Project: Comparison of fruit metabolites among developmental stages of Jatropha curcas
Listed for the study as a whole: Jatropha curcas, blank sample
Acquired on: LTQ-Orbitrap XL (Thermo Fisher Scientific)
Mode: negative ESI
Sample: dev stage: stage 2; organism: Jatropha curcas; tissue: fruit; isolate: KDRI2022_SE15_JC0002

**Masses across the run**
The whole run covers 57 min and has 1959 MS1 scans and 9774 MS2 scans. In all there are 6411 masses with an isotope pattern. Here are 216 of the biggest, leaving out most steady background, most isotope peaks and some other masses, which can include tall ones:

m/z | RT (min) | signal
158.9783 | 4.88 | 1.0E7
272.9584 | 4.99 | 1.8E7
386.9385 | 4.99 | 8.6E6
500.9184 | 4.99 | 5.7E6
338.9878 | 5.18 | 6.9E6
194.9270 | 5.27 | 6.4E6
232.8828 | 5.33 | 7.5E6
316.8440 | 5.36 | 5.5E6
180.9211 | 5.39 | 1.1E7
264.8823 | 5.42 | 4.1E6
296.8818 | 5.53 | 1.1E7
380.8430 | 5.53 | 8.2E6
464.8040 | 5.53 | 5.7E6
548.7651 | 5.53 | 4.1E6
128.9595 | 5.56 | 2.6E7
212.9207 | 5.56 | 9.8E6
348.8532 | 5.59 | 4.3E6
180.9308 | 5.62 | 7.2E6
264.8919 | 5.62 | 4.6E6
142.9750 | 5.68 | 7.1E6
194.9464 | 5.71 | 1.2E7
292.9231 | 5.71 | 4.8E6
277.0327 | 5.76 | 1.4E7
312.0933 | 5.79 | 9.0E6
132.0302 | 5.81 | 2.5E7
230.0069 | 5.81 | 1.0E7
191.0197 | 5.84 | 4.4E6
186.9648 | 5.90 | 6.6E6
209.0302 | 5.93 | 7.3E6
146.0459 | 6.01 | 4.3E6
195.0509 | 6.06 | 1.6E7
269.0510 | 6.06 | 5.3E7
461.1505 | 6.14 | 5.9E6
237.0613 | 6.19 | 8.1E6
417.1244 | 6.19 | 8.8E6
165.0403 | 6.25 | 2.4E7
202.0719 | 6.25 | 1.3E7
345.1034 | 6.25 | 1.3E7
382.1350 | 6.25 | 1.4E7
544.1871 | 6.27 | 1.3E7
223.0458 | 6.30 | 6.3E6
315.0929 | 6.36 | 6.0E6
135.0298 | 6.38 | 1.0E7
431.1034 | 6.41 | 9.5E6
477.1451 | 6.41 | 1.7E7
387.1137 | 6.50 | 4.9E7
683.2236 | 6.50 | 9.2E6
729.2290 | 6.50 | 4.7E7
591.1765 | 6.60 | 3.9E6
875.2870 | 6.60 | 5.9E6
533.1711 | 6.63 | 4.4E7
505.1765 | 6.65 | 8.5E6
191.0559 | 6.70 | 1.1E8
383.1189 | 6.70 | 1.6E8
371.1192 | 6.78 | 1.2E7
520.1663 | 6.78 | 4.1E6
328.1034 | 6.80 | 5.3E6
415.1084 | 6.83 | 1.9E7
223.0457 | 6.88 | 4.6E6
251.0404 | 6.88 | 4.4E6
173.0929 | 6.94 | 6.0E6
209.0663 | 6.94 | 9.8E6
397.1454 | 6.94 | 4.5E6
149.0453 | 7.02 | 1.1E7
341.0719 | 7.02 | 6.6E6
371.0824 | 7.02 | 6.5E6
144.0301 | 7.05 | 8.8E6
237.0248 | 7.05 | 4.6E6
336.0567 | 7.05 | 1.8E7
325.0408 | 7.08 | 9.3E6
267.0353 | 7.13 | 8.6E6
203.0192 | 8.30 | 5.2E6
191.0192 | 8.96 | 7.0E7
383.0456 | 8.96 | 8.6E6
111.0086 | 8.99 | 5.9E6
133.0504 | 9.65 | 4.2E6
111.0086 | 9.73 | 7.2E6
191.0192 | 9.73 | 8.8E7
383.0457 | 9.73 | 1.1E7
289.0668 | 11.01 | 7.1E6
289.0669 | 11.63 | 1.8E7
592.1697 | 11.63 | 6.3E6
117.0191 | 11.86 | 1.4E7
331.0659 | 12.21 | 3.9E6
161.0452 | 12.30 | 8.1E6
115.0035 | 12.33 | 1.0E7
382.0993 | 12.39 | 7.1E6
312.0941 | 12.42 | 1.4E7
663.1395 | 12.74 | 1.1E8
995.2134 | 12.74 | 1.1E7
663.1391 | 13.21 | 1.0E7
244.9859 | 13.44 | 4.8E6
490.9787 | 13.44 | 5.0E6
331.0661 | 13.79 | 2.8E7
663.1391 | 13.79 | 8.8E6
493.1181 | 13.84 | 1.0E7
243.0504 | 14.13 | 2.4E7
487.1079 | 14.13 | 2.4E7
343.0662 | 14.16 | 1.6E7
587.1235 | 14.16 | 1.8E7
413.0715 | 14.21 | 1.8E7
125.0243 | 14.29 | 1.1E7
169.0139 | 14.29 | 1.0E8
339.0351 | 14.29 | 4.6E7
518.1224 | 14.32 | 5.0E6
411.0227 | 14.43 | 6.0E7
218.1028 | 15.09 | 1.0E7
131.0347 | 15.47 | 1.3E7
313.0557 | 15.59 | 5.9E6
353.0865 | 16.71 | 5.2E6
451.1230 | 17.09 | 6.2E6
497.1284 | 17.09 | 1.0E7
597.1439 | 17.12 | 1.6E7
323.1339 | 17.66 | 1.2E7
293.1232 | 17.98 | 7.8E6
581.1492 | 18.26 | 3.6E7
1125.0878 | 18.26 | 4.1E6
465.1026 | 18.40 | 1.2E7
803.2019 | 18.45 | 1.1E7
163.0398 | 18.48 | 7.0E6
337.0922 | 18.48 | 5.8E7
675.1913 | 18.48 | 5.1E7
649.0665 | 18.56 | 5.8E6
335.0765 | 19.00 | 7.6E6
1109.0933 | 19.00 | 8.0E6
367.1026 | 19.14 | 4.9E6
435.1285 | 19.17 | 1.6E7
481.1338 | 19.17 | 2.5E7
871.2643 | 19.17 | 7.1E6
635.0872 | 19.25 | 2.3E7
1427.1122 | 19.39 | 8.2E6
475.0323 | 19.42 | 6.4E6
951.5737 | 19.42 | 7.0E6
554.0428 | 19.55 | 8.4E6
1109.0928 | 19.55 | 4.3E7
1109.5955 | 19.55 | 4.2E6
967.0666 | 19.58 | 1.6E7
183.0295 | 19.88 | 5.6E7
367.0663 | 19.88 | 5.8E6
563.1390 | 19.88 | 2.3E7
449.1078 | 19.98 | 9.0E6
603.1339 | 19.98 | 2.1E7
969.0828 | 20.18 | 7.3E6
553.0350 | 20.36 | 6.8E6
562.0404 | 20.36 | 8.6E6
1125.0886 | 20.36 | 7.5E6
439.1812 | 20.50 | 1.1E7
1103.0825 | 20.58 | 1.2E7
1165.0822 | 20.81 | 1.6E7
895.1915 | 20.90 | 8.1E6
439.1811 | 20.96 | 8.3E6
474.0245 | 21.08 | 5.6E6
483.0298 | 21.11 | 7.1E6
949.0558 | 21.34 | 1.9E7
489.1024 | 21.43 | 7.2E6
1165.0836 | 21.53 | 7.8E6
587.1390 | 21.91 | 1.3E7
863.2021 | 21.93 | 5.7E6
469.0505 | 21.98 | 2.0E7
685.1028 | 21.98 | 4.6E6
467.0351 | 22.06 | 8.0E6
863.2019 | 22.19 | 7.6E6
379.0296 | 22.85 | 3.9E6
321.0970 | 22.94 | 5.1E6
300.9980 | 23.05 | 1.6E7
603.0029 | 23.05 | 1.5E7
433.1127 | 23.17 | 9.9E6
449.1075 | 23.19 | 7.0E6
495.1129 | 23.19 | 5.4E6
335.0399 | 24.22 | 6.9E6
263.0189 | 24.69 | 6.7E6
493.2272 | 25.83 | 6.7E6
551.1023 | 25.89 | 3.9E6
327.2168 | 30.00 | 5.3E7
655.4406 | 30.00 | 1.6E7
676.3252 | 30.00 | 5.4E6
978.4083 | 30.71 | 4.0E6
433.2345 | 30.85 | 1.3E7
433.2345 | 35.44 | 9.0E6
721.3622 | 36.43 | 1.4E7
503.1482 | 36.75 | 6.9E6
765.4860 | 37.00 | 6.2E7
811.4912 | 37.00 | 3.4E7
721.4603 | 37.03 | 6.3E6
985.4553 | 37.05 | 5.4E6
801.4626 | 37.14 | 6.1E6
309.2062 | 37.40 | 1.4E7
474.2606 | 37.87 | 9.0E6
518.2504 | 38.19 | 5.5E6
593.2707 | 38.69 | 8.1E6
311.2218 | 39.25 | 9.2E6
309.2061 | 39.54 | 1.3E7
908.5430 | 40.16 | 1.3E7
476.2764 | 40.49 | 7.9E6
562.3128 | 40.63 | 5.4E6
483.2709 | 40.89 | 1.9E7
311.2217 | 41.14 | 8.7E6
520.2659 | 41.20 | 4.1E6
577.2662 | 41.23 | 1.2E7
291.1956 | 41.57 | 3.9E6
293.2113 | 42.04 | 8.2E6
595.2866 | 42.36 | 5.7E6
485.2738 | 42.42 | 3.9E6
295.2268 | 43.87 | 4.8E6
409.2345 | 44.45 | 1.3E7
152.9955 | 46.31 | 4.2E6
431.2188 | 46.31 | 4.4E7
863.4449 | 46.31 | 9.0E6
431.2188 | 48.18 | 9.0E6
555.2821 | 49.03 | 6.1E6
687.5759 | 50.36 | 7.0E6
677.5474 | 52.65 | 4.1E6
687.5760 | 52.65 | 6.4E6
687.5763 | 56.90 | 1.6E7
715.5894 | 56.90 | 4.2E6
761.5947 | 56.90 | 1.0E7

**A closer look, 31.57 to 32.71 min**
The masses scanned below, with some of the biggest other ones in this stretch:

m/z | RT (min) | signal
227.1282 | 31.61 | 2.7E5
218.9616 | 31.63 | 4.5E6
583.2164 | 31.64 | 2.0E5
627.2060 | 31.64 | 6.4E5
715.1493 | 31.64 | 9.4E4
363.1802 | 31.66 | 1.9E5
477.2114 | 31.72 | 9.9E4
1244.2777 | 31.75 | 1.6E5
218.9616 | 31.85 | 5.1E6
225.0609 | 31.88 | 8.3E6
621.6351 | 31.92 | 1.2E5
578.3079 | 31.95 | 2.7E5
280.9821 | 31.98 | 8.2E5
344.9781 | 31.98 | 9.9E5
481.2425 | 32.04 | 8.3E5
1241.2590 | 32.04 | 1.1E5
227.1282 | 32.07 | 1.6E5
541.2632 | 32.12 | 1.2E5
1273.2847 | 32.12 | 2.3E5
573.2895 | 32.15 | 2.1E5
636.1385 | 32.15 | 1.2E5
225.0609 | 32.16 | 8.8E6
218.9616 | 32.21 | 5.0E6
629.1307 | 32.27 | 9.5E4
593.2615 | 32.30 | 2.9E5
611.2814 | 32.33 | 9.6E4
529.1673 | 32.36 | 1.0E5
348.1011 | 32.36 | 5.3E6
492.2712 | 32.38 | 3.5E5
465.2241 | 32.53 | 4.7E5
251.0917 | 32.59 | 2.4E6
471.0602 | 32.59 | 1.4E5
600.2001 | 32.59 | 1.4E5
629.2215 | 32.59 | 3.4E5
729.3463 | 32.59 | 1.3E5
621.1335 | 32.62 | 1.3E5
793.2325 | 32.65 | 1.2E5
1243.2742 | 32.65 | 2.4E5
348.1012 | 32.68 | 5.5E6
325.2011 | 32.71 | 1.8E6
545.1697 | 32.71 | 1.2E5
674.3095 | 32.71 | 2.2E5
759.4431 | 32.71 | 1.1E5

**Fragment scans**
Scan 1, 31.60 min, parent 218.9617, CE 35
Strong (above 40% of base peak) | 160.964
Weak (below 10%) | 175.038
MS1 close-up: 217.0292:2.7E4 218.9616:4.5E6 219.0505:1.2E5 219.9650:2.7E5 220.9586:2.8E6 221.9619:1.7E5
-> Best ion formula, uncertain: C8H5Cl2O3-. Some main peaks are unassigned, so the spectrum may be mixed.

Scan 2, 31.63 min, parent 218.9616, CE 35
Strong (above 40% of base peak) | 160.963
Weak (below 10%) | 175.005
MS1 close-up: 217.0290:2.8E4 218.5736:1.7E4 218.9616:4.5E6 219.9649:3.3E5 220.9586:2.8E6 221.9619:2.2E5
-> Composition C8H5Cl2O3-; not identified further. This scan alone may not settle the call. Some main peaks are unassigned, so the spectrum may be mixed.

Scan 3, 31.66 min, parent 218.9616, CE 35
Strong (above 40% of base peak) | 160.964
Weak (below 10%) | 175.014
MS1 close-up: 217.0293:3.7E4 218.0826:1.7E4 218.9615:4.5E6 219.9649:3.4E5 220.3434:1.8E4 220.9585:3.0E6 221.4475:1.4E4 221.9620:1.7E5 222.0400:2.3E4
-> Best ion formula, uncertain: C8H5Cl2O3-. Some main peaks are unassigned, so the spectrum may be mixed.

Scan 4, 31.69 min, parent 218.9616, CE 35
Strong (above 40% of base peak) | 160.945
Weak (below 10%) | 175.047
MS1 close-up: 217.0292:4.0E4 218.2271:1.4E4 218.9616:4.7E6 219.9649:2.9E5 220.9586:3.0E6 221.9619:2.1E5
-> Best ion formula, uncertain: C8H5Cl2O3-. This scan alone may not settle the call. Some main peaks are unassigned, so the spectrum may be mixed.

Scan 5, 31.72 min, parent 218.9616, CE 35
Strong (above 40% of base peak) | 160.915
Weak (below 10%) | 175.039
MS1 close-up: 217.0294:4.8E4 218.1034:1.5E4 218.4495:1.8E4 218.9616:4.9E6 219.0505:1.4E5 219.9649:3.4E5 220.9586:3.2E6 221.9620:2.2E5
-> Best ion formula, uncertain: C8H5Cl2O3-. This scan alone may not settle the call. Some main peaks are unassigned, so the spectrum may be mixed.

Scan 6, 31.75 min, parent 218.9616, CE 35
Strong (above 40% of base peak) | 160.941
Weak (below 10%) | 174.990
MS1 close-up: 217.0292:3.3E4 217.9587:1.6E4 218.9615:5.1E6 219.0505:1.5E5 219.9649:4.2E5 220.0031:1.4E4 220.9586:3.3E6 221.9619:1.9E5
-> Composition C8H5Cl2O3-; not identified further. This scan alone may not settle the call. Some main peaks are unassigned, so the spectrum may be mixed.

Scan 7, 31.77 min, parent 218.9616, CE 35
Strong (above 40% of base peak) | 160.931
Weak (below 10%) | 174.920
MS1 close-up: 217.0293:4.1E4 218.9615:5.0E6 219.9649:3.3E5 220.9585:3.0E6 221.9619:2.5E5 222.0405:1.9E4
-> Composition C8H5Cl2O3-; not identified further. This scan alone may not settle the call. Some main peaks are unassigned, so the spectrum may be mixed.

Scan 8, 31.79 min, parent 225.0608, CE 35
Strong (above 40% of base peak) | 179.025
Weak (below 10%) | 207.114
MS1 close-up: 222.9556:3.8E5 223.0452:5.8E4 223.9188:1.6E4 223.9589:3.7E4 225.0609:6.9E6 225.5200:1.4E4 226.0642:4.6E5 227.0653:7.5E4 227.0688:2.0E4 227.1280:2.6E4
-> Best ion formula, uncertain: C7H13O8-. Some main peaks are unassigned, so the spectrum may be mixed.

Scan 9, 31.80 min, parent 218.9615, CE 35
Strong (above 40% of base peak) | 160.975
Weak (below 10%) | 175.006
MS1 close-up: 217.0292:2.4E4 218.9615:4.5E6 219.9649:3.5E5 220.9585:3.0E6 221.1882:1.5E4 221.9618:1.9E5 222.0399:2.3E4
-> Best ion formula, uncertain: C8H5Cl2O3-. Some main peaks are unassigned, so the spectrum may be mixed.

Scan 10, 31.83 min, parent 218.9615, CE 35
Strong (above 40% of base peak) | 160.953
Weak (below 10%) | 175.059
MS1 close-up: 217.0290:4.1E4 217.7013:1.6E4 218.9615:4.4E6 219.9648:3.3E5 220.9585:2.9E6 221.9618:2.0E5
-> Composition C8H5Cl2O3-; not identified further. This scan alone may not settle the call. Some main peaks are unassigned, so the spectrum may be mixed.

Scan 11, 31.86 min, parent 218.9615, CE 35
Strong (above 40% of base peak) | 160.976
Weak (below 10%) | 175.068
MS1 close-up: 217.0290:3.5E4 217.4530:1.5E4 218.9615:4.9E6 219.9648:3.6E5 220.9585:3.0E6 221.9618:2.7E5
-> Best ion formula, uncertain: C8H5Cl2O3-. This scan alone may not settle the call. Some main peaks are unassigned, so the spectrum may be mixed.

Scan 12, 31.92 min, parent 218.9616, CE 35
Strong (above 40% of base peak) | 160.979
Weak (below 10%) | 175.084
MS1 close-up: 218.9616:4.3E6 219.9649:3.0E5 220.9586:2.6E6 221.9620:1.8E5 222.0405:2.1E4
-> Best ion formula, uncertain: C8H5Cl2O3-. Some main peaks are unassigned, so the spectrum may be mixed.

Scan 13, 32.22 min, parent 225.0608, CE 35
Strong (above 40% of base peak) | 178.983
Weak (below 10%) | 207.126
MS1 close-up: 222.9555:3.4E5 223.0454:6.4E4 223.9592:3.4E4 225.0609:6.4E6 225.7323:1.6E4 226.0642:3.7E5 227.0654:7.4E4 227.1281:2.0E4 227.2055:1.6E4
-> Best ion formula, uncertain: C7H13O8-. Some main peaks are unassigned, so the spectrum may be mixed.

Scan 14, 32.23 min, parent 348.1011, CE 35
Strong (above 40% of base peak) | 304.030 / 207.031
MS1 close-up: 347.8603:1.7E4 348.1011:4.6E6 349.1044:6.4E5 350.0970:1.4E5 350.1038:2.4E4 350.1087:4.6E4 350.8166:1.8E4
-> Tentatively Ampicillin, CC1(C)SC2C(NC(=O)C(N)c3ccccc3)C(=O)N2C1C(=O)O or a related isomer (C16H19N3O4S, [M-H]-). This scan alone may not settle the call. Confidence 0.68.

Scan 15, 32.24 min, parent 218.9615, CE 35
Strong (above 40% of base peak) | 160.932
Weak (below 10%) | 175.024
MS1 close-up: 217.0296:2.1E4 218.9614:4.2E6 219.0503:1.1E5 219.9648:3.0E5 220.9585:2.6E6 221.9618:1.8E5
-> Composition C8H5Cl2O3-; not identified further. This scan alone may not settle the call. Some main peaks are unassigned, so the spectrum may be mixed.

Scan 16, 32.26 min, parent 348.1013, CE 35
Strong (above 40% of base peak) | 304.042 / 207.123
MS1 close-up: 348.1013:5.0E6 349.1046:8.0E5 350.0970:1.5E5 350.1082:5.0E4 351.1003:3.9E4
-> Best ion formula, uncertain: C16H18N3O4S-. This scan alone may not settle the call. Some main peaks are unassigned, so the spectrum may be mixed.

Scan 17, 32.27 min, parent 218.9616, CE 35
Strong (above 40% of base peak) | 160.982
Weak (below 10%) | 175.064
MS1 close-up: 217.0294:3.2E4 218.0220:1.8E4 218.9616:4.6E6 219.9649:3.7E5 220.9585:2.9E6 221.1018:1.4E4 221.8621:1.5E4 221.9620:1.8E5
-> Best ion formula, uncertain: C8H5Cl2O3-. Some main peaks are unassigned, so the spectrum may be mixed.

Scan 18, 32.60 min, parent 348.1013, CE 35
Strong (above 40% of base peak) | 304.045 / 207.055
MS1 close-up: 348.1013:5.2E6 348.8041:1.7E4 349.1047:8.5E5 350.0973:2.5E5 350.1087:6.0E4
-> Tentatively Ampicillin, CC1(C)SC2C(NC(=O)C(N)c3ccccc3)C(=O)N2C1C(=O)O or a related isomer (C16H19N3O4S, [M-H]-). This scan alone may not settle the call. Confidence 0.56.

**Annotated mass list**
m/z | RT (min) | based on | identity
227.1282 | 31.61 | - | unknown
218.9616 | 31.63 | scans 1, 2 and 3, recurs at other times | tentatively C8H5Cl2O3- (the spectrum may be mixed) (perhaps background, or a peak's tail)
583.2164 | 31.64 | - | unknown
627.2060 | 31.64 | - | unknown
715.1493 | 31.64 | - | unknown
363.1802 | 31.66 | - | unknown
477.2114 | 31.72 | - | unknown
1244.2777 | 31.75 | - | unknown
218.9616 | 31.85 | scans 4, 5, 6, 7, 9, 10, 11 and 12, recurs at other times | tentatively C8H5Cl2O3- (the spectrum may be mixed) (perhaps background, or a peak's tail)
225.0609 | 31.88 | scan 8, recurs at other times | tentatively C7H13O8- (the spectrum may be mixed) (perhaps background, or a peak's tail)
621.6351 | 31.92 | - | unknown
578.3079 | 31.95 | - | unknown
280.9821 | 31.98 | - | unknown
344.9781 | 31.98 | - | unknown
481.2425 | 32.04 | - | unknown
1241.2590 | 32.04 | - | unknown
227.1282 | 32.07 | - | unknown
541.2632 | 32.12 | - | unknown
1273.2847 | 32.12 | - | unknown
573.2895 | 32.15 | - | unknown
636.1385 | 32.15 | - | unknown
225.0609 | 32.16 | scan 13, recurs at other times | tentatively C7H13O8- (the spectrum may be mixed) (perhaps background, or a peak's tail)
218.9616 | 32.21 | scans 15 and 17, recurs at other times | probably C8H5Cl2O3- (the spectrum may be mixed) (perhaps background, or a peak's tail)
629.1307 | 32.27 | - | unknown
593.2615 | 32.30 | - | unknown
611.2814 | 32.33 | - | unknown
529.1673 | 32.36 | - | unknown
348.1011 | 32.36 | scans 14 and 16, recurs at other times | tentatively Ampicillin or an isomer, C16H19N3O4S [M-H]- (perhaps background, or a peak's tail)
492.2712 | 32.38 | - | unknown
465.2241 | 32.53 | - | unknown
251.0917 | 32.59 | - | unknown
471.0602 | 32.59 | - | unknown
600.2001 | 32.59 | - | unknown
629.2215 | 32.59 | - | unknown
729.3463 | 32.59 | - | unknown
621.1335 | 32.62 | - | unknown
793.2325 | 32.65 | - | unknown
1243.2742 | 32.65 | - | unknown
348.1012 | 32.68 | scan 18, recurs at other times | tentatively Ampicillin or an isomer, C16H19N3O4S [M-H]- (perhaps background, or a peak's tail)
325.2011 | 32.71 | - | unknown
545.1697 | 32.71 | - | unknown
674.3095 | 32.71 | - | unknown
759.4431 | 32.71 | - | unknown